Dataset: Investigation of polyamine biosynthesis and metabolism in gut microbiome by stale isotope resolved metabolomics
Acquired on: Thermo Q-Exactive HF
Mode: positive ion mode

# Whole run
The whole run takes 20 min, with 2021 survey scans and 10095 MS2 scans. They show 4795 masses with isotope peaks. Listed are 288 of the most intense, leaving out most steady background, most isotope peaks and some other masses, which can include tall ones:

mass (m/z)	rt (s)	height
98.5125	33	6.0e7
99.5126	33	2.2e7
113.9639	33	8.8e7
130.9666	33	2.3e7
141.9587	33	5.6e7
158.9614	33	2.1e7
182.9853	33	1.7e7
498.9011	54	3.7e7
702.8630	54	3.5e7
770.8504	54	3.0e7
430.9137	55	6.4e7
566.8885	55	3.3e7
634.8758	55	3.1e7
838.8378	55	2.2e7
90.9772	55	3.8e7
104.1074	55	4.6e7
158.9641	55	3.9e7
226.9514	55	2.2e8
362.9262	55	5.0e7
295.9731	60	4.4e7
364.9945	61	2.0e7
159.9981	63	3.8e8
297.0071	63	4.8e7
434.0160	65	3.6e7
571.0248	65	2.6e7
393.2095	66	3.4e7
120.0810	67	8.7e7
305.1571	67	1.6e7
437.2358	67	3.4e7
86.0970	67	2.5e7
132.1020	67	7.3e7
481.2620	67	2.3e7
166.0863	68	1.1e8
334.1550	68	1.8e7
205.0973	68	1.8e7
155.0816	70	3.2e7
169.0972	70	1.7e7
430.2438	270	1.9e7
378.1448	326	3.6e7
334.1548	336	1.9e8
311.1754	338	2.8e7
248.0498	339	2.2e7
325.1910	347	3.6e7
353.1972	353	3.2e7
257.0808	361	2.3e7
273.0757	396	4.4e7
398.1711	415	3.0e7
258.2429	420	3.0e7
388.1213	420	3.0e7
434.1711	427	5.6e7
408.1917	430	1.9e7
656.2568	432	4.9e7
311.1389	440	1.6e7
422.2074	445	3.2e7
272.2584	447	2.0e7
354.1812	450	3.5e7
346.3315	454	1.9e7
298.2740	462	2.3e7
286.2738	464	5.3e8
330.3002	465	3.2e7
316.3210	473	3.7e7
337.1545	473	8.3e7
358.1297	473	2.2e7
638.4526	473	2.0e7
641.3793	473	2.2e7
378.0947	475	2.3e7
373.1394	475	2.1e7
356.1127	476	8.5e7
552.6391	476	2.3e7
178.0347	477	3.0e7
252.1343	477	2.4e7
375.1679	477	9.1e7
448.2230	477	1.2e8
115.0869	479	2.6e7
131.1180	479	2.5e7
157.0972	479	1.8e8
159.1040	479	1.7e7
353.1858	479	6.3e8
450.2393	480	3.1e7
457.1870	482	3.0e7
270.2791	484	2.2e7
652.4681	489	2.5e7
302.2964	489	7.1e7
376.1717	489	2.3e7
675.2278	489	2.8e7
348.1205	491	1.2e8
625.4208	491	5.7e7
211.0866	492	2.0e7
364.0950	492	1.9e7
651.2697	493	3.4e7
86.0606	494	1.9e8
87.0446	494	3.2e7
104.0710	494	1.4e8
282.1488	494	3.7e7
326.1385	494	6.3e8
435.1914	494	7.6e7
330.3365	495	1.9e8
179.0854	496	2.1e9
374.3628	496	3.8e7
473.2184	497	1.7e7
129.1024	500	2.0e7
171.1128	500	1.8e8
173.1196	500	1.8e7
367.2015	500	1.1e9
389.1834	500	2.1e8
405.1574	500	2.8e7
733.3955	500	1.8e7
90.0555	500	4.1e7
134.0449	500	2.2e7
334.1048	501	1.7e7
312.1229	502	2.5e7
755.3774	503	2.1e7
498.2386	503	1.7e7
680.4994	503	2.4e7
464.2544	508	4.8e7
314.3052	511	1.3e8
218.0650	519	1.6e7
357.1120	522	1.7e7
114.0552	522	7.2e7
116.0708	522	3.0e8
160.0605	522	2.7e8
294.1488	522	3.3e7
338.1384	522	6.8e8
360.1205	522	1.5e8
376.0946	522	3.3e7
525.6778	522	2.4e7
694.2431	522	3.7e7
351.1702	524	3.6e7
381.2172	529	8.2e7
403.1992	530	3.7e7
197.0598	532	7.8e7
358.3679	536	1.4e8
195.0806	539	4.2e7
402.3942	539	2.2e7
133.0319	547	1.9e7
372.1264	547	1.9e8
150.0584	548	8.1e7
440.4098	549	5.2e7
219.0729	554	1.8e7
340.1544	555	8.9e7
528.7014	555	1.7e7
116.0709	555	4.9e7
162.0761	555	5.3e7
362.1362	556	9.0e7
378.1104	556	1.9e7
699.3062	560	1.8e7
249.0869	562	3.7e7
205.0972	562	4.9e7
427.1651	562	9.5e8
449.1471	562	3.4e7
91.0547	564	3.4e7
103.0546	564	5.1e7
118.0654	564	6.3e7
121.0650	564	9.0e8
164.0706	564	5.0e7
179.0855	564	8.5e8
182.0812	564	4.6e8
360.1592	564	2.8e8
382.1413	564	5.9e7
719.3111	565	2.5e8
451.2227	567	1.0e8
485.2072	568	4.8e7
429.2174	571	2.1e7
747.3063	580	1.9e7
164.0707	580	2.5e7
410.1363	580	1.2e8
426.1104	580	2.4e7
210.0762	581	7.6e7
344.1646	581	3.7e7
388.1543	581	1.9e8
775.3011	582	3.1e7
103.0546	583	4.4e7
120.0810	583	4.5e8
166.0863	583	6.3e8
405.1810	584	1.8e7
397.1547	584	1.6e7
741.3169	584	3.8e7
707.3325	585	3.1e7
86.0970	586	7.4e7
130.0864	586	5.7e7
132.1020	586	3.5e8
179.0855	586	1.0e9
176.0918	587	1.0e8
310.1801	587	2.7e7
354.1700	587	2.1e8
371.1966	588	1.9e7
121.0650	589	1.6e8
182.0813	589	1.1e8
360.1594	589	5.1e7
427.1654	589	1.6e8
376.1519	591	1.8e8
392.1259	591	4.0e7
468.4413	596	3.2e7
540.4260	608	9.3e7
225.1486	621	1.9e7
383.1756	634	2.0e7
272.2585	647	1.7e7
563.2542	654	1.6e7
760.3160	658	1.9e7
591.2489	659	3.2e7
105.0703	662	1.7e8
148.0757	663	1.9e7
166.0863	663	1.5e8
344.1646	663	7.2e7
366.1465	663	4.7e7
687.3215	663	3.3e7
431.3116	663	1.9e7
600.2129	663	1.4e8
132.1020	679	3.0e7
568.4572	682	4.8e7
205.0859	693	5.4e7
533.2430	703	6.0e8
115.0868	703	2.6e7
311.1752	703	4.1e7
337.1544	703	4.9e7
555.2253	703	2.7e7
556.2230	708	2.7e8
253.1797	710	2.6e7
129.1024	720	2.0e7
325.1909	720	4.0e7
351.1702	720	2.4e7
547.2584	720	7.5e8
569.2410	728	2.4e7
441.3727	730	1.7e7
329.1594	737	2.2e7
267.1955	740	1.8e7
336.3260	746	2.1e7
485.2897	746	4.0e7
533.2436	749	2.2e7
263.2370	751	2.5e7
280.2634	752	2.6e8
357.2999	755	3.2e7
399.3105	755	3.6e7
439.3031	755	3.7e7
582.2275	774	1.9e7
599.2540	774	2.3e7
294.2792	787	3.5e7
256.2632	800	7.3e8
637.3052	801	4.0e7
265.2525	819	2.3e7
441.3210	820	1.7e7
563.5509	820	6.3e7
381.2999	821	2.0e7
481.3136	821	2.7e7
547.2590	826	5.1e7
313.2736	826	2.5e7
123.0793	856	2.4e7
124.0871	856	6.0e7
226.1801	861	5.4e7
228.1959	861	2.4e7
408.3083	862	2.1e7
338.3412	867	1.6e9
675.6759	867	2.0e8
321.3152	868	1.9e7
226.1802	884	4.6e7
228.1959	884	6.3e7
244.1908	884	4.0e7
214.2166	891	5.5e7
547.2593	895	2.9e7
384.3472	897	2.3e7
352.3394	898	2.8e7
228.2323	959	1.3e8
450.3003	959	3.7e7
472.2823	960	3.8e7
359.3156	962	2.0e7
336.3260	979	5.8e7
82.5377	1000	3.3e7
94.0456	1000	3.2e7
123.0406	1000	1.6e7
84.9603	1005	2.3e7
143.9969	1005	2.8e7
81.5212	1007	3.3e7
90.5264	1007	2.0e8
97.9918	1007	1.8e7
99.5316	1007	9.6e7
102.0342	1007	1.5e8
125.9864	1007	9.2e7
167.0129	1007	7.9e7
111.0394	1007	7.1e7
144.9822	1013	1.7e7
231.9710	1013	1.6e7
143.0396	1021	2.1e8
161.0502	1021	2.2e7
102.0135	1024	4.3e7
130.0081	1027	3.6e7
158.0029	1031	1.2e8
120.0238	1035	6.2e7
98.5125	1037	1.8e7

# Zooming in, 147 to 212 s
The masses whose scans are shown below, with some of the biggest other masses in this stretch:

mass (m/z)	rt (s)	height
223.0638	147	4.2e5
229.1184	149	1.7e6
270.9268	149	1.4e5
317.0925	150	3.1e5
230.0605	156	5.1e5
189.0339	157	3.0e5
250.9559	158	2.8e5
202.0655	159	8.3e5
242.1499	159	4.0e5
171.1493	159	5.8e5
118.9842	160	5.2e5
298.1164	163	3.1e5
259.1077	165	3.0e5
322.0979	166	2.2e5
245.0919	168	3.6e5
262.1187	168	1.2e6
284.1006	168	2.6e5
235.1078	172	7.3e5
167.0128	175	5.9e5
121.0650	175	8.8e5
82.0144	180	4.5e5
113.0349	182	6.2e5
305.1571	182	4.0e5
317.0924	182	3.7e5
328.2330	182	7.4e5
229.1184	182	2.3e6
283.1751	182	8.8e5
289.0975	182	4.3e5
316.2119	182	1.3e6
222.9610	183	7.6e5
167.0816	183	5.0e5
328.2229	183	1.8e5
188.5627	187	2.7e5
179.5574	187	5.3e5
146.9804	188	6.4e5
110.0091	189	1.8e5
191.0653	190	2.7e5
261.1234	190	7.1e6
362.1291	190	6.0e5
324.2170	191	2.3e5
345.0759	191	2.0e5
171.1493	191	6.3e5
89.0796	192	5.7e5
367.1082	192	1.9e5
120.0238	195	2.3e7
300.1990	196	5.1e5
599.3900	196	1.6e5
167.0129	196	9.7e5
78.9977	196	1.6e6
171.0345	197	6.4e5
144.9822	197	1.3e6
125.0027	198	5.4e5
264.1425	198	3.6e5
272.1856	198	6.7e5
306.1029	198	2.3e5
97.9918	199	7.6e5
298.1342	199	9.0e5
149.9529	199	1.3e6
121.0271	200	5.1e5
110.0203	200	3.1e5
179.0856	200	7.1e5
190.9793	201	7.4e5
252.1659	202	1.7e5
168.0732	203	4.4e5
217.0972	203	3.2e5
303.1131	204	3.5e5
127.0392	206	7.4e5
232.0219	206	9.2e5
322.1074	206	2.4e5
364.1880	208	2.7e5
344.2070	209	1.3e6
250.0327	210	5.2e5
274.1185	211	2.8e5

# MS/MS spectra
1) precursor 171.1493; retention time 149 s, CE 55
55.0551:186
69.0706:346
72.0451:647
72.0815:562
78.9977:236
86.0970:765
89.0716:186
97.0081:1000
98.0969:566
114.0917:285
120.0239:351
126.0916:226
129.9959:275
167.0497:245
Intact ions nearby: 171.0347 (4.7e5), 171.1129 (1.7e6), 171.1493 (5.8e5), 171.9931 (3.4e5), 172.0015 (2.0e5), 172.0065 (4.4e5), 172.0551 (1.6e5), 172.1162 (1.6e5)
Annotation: Ion C9H19N2O+, likely [M+H]+ of C9H18N2O; structure open. The spectrum may be mixed.
Fragment ions:
- 55.0551 = C4H7+ (loss of C5H12N2O)
- 69.0706 = C5H9+ (loss of C4H10N2O)
- 72.0451 = C3H6NO+ (loss of C6H13N)
- 72.0815 = C4H10N+ (loss of C5H9NO)
- 86.0970 = C5H12N+ (loss of C4H7NO)
- 89.0716 = C3H9N2O+ (loss of C6H10)
- 98.0969 = C6H12N+ (loss of C3H7NO)
- 114.0917 = C6H12NO+ (loss of C3H7N)
- 126.0916 = C7H12NO+ (loss of C2H7N)

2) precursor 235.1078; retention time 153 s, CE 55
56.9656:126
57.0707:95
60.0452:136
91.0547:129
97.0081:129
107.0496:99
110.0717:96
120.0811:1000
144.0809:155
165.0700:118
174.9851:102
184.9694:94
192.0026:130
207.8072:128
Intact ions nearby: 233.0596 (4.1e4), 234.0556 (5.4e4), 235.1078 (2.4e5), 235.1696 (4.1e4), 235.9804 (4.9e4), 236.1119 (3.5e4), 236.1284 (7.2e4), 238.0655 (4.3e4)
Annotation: Ion C12H15N2O3+, likely [M+H]+ of C12H14N2O3; structure open. Likely class: Carboxylic acids and derivatives.
Chance of each structure for C12H14N2O3 [M+H]+:
- CYCLO(-PHE-SER), O=C1NC(Cc2ccccc2)C(=O)NC1CO, p=0.53
- something else, p=0.47
Fragment ions:
- 57.0707 = C4H9+ (loss of C8H6N2O3)
- 60.0452 = C2H6NO+ (loss of C10H9NO2)
- 91.0547 = C7H7+ (loss of C5H8N2O3)
- 107.0496 = C7H7O+ (loss of C5H8N2O2)
- 120.0811 = C8H10N+ (loss of C4H5NO3)
- 144.0809 = C10H10N+ (loss of C2H5NO3)

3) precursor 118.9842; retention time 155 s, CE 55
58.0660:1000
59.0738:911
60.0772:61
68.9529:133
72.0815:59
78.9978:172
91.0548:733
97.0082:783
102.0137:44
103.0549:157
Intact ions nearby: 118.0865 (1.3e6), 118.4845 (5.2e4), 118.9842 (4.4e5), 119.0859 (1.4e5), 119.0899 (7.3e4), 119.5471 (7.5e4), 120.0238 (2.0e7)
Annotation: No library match. Formula: undetermined.

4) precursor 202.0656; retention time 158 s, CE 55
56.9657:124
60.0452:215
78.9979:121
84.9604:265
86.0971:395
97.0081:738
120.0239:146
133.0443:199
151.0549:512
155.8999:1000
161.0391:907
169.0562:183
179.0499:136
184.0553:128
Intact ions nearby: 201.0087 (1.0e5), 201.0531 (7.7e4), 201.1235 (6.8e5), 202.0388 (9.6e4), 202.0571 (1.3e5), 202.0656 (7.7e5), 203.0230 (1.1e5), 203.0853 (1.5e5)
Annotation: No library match. Formula: undetermined. Precursor loses H2O to 184.0553. Fragments with one fitting formula: 86.0971 C5H12N+. Commonly read as 86.0971 (leucine or isoleucine immonium), though other structures fit.

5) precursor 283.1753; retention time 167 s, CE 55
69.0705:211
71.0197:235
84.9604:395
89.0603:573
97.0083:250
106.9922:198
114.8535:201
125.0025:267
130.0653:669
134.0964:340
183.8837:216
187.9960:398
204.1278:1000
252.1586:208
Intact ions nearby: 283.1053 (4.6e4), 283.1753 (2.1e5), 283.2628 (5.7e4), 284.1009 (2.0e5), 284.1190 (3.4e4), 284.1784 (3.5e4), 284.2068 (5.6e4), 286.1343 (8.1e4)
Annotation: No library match. Formula: undetermined. Fragments with one fitting formula: 89.0603 C4H9O2+, 69.0705 C5H9+. Commonly read as 89.0603 (polyethylene glycol unit), though other structures fit.

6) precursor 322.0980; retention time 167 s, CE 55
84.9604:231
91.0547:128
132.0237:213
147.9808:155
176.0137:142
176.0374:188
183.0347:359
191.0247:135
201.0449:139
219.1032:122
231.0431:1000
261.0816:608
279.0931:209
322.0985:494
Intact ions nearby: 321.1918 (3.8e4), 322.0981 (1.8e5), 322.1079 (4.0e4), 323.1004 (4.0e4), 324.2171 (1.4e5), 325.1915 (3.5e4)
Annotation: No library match. Formula: undetermined. Precursor loses HNCO to 279.0931. Fragments with one fitting formula: 91.0547 C7H7+.

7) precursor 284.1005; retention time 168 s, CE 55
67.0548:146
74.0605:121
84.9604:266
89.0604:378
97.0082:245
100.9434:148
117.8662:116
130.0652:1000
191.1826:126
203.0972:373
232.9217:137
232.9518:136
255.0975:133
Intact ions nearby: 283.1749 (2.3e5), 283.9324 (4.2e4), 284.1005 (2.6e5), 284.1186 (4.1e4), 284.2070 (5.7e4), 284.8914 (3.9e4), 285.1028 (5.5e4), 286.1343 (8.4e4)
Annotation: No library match. Formula: undetermined. Fragments with one fitting formula: 89.0604 C4H9O2+, 74.0605 C3H8NO+, 67.0548 C5H7+. Commonly read as 89.0604 (polyethylene glycol unit), though other structures fit.

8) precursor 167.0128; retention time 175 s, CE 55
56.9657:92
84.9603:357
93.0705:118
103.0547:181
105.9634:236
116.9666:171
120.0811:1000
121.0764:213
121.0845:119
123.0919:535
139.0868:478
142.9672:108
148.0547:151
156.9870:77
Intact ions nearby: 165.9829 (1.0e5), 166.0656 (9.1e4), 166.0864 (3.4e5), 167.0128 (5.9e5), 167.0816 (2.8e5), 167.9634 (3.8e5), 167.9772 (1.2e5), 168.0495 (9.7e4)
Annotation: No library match. Formula: undetermined.

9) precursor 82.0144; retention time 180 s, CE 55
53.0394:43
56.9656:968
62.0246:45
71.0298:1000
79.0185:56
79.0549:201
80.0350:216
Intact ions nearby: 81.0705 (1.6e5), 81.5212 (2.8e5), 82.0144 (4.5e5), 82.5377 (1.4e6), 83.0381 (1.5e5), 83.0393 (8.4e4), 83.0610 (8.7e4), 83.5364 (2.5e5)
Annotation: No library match. Formula: undetermined. The spectrum may be mixed.

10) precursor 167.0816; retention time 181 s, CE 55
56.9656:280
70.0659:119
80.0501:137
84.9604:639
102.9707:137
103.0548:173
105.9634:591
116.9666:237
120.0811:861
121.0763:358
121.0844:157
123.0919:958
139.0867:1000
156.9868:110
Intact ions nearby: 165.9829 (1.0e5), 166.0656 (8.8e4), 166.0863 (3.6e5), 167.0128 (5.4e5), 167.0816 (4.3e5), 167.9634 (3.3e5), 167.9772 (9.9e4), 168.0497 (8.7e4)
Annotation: Ion C8H11N2O2+, likely [M+H]+ of C8H10N2O2; structure open. The spectrum may be mixed.

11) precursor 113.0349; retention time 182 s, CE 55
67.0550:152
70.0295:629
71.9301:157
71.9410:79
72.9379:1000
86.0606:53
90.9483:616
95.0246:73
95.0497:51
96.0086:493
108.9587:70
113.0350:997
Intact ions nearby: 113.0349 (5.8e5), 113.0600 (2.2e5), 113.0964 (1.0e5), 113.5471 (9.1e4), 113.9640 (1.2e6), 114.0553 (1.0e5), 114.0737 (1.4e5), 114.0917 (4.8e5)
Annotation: Ion formula C4H5N2O2+; adduct and structure open.

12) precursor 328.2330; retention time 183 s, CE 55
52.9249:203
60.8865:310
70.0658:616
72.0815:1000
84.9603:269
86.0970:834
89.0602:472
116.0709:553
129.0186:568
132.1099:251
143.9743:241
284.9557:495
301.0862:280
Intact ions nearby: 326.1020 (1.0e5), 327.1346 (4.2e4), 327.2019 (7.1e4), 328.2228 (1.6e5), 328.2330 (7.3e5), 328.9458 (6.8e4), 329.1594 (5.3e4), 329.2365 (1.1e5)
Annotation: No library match. Formula: undetermined. Fragments with one fitting formula: 116.0709 C5H10NO2+, 89.0602 C4H9O2+, 86.0970 C5H12N+, 72.0815 C4H10N+, 70.0658 C4H8N+. Commonly read as 89.0602 (polyethylene glycol unit), 86.0970 (leucine or isoleucine immonium), 70.0658 (proline immonium), though other structures fit.

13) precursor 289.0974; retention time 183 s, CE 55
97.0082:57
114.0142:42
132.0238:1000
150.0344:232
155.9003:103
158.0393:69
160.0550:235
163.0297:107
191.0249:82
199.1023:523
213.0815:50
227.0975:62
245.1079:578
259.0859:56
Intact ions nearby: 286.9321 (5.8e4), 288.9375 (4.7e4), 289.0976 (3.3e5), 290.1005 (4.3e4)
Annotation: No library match. Formula: undetermined. Precursor loses CO2 to 245.1079, C5H7NO3 to 160.0550.

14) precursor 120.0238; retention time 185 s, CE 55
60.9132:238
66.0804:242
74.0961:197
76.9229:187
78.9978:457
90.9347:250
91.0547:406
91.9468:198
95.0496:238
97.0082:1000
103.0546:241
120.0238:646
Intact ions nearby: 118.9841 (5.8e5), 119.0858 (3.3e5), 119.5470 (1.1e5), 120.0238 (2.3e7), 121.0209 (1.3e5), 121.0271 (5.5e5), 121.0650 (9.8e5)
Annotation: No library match. Formula: undetermined.

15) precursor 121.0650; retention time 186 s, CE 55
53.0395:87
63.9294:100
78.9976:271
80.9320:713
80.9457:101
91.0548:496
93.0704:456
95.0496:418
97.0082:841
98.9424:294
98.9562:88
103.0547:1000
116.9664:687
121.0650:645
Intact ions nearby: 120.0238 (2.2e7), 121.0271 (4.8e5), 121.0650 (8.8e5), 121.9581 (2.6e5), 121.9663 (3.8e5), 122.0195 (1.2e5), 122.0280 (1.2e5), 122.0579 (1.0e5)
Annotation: Ion formula C8H9O+; adduct and structure open.

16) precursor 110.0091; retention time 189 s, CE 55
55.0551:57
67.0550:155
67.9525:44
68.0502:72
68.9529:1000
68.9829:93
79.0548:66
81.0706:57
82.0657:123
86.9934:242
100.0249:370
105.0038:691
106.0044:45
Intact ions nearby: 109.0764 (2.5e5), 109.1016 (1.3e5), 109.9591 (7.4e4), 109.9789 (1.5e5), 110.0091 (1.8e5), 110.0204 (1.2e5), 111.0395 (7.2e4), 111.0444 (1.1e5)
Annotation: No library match. Formula: undetermined. The spectrum may be mixed.

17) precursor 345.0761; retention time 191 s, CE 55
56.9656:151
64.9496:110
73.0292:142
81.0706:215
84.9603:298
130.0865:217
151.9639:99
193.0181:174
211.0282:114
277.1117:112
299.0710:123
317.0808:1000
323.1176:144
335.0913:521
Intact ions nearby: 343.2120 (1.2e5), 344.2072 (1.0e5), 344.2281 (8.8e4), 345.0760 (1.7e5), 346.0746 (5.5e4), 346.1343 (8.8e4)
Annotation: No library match. Formula: undetermined. Precursor loses CH2O2 to 299.0710. Fragments with one fitting formula: 130.0865 C6H12NO2+, 81.0706 C6H9+, 73.0292 C3H5O2+.

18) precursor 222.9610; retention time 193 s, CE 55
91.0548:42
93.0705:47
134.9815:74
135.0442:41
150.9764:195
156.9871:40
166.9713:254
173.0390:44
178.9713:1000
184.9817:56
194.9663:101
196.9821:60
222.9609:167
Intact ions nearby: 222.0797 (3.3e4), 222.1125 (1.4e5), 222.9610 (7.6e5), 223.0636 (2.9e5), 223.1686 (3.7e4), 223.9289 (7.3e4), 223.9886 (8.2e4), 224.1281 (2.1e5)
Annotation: Likely inorganic or metal-containing ion.

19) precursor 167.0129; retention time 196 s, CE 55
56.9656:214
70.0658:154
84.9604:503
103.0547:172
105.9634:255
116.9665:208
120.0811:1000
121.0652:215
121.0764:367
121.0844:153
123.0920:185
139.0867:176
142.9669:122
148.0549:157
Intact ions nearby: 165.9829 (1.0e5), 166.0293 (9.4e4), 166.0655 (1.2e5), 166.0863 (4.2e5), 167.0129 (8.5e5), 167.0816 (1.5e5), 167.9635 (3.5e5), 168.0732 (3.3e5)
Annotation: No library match. Formula: undetermined.

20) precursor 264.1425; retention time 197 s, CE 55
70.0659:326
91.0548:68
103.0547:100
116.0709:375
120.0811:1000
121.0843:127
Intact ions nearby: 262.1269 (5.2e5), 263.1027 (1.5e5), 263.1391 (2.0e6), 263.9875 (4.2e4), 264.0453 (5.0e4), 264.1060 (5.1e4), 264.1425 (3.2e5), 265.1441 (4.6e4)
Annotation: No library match. Formula: undetermined. Fragments with one fitting formula: 120.0811 C8H10N+, 103.0547 C8H7+, 91.0548 C7H7+, 70.0659 C4H8N+. Commonly read as 120.0811 (phenylalanine immonium), 70.0659 (proline immonium), though other structures fit.

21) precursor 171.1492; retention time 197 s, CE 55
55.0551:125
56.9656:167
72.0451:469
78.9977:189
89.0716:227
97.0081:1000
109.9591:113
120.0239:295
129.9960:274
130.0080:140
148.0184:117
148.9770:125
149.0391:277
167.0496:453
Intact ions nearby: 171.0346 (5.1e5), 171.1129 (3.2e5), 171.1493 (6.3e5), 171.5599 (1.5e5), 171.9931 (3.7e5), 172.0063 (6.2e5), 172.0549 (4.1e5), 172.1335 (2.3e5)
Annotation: Ion formula probably C9H19N2O+. Much of the strong signal is not assigned to this ion. The spectrum may be mixed.

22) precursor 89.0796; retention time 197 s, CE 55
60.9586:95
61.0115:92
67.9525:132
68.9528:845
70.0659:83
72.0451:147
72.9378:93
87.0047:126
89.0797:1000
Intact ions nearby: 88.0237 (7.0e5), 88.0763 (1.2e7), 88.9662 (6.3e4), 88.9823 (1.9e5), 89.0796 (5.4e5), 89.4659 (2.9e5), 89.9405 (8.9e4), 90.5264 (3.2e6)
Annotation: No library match. Formula: undetermined. The spectrum may be mixed.

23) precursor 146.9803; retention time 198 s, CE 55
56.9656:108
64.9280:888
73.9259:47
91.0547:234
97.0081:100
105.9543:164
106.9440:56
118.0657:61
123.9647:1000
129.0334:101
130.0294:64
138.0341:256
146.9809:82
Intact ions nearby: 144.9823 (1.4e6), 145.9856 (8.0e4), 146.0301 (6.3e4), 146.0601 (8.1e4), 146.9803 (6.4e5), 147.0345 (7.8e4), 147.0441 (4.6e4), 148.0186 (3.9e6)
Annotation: Likely inorganic or metal-containing ion.

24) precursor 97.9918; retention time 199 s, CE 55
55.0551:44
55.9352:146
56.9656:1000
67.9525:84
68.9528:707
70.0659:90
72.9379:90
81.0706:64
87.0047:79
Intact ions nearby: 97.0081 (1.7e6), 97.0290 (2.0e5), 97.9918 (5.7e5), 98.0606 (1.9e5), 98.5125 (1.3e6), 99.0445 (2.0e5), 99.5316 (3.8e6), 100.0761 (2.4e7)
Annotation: Likely inorganic or metal-containing ion. The spectrum may be mixed.

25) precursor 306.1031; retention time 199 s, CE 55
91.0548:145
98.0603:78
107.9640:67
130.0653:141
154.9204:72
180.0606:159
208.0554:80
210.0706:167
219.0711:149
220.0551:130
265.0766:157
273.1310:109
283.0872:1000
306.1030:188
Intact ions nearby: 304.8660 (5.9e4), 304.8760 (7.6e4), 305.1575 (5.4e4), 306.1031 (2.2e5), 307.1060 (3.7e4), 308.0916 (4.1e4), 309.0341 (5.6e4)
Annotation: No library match. Formula: undetermined. Fragments with one fitting formula: 98.0603 C5H8NO+, 91.0548 C7H7+.

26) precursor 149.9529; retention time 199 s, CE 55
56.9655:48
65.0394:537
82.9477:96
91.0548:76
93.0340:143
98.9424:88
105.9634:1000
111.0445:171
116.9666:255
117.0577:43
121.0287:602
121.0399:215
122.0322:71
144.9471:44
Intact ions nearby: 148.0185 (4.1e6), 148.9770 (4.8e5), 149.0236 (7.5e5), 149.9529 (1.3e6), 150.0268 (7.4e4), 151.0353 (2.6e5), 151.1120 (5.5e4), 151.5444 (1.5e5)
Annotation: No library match. Formula: undetermined. Precursor loses CO2 to 105.9634.

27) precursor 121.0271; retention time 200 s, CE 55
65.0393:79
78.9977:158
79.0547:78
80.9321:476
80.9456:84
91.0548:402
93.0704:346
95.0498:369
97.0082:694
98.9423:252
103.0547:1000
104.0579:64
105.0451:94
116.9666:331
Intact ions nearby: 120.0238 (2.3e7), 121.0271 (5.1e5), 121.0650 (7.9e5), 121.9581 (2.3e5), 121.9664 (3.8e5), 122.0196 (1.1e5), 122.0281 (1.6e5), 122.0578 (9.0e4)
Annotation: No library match. Formula: undetermined. Fragments with one fitting formula: 65.0393 C5H5+. The spectrum may be mixed.

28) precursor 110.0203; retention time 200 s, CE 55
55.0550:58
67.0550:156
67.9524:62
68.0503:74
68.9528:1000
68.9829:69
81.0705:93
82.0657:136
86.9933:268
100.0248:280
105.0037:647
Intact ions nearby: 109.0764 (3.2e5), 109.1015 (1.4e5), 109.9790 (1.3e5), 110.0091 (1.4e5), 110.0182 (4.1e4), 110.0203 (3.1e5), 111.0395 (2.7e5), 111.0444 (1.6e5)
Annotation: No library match. Formula: undetermined. The spectrum may be mixed.

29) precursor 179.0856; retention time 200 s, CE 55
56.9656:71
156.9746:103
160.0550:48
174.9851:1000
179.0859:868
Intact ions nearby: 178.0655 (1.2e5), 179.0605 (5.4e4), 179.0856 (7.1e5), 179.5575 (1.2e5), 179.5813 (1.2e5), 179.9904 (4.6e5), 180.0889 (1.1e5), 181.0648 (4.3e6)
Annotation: Ion formula probably C14H11+. Possibly formed in the source.

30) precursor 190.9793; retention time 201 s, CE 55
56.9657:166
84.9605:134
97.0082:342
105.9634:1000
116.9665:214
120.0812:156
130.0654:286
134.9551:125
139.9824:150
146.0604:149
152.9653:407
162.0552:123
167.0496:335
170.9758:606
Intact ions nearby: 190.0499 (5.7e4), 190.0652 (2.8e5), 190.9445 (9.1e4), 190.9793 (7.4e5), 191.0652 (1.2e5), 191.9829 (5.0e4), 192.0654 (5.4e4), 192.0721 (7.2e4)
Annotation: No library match. Formula: undetermined.

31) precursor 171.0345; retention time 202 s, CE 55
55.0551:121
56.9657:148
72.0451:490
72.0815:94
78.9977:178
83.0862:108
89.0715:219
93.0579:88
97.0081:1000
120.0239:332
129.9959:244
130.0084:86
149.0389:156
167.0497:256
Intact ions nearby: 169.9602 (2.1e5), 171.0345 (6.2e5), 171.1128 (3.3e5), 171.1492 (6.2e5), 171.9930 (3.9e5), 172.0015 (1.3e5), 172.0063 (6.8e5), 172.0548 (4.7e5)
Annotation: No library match. Formula: undetermined. The spectrum may be mixed.

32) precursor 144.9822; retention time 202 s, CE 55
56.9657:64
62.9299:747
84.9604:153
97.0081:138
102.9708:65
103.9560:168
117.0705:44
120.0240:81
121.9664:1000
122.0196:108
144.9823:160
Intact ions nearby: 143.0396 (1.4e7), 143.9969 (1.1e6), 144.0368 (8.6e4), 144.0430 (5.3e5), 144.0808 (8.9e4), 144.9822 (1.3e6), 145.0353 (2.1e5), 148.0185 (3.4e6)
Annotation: Likely inorganic or metal-containing ion.

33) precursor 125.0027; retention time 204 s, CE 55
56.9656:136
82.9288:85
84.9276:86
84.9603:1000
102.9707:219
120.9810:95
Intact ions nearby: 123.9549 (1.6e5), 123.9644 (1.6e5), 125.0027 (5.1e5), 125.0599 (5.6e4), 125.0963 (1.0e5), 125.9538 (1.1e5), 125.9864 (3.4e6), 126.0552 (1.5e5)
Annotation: Likely inorganic or metal-containing ion.

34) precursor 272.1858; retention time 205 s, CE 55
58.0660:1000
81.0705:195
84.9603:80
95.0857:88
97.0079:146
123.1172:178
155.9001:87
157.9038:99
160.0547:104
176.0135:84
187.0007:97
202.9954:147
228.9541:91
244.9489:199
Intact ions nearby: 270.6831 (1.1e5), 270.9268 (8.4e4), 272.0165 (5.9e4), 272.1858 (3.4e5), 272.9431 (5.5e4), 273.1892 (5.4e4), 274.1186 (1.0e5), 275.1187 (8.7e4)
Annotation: Ion C14H26NO4+, likely [M+H]+ of C14H25NO4; structure open.
Chance of each structure for C14H25NO4 [M+H]+:
- CC1(C)CC(OC(=O)CCCC(=O)O)CC(C)(C)N1, p=0.21
- COC(=O)CCC(=O)OC1CC(C)(C)NC(C)(C)C1, p=0.15
- something else, p=0.64
Fragment ions:
- 58.0660 = C3H8N+
- 81.0705 = C6H9+ (loss of C8H17NO4)
- 95.0857 = C7H11+ (loss of C7H15NO4)
- 123.1172 = C9H15+ (loss of C5H11NO4)

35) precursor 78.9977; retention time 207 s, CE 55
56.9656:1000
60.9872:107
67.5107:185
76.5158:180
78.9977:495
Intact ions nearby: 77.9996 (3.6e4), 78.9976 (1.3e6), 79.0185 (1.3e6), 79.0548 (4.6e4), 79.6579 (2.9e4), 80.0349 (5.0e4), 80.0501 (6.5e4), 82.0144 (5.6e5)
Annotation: Likely inorganic or metal-containing ion. This scan alone may not settle the call.

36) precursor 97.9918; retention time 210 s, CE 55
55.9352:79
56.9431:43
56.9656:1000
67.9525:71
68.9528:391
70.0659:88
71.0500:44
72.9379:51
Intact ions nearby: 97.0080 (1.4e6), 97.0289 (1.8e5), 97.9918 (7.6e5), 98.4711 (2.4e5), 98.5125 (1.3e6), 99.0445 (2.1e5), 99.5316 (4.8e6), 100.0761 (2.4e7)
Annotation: Likely inorganic or metal-containing ion. The spectrum may be mixed.

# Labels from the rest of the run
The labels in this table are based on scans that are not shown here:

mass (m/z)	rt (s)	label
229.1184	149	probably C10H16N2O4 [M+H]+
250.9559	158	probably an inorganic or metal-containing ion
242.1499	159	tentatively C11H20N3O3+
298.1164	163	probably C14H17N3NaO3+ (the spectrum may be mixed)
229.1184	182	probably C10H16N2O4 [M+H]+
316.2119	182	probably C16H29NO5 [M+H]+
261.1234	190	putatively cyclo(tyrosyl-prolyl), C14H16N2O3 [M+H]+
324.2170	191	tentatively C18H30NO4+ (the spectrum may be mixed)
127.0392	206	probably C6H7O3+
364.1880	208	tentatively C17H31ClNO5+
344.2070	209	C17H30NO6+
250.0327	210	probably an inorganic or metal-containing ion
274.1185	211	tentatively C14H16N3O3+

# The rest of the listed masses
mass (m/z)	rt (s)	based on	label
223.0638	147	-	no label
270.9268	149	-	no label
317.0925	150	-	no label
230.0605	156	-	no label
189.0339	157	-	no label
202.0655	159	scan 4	no label
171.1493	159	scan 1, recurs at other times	probably C9H18N2O [M+H]+ (the spectrum may be mixed) (perhaps background, or a peak's tail)
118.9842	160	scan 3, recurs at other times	no label (perhaps background, or a peak's tail)
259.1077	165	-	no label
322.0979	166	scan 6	no label
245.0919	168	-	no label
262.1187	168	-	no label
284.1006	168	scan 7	no label
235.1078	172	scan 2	probably C12H14N2O3 [M+H]+
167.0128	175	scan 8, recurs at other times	no label (perhaps background, or a peak's tail)
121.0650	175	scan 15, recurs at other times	probably C8H9O+ (perhaps background, or a peak's tail)
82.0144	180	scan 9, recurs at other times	no label (perhaps background, or a peak's tail)
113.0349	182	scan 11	probably C4H5N2O2+
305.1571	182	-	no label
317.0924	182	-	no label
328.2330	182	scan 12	no label
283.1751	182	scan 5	no label
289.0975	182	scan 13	no label
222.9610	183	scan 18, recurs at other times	probably an inorganic or metal-containing ion (perhaps background, or a peak's tail)
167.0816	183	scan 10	probably C8H10N2O2 [M+H]+ (the spectrum may be mixed)
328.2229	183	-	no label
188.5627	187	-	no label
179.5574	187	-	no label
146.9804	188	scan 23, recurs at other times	probably an inorganic or metal-containing ion (perhaps background, or a peak's tail)
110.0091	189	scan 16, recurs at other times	no label (perhaps background, or a peak's tail)
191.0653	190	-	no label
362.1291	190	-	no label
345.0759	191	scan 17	no label
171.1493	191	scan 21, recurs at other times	tentatively C9H19N2O+ (the spectrum may be mixed) (perhaps background, or a peak's tail)
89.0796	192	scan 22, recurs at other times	no label (perhaps background, or a peak's tail)
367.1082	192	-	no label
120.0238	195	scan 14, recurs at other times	no label (perhaps background, or a peak's tail)
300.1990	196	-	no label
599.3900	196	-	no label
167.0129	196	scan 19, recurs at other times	no label (perhaps background, or a peak's tail)
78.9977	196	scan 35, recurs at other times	probably an inorganic or metal-containing ion (perhaps background, or a peak's tail)
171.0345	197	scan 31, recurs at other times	no label (perhaps background, or a peak's tail)
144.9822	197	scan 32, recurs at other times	probably an inorganic or metal-containing ion (perhaps background, or a peak's tail)
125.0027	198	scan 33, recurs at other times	probably an inorganic or metal-containing ion (perhaps background, or a peak's tail)
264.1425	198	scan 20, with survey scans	probably an isotope peak of 263.1390
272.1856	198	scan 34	probably C14H25NO4 [M+H]+
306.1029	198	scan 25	no label
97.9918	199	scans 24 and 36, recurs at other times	probably an inorganic or metal-containing ion (perhaps background, or a peak's tail)
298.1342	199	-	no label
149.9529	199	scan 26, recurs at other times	no label (perhaps background, or a peak's tail)
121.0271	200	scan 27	no label
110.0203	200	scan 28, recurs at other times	no label (perhaps background, or a peak's tail)
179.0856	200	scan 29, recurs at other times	tentatively C14H11+ (perhaps background, or a peak's tail)
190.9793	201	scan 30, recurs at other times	no label (perhaps background, or a peak's tail)
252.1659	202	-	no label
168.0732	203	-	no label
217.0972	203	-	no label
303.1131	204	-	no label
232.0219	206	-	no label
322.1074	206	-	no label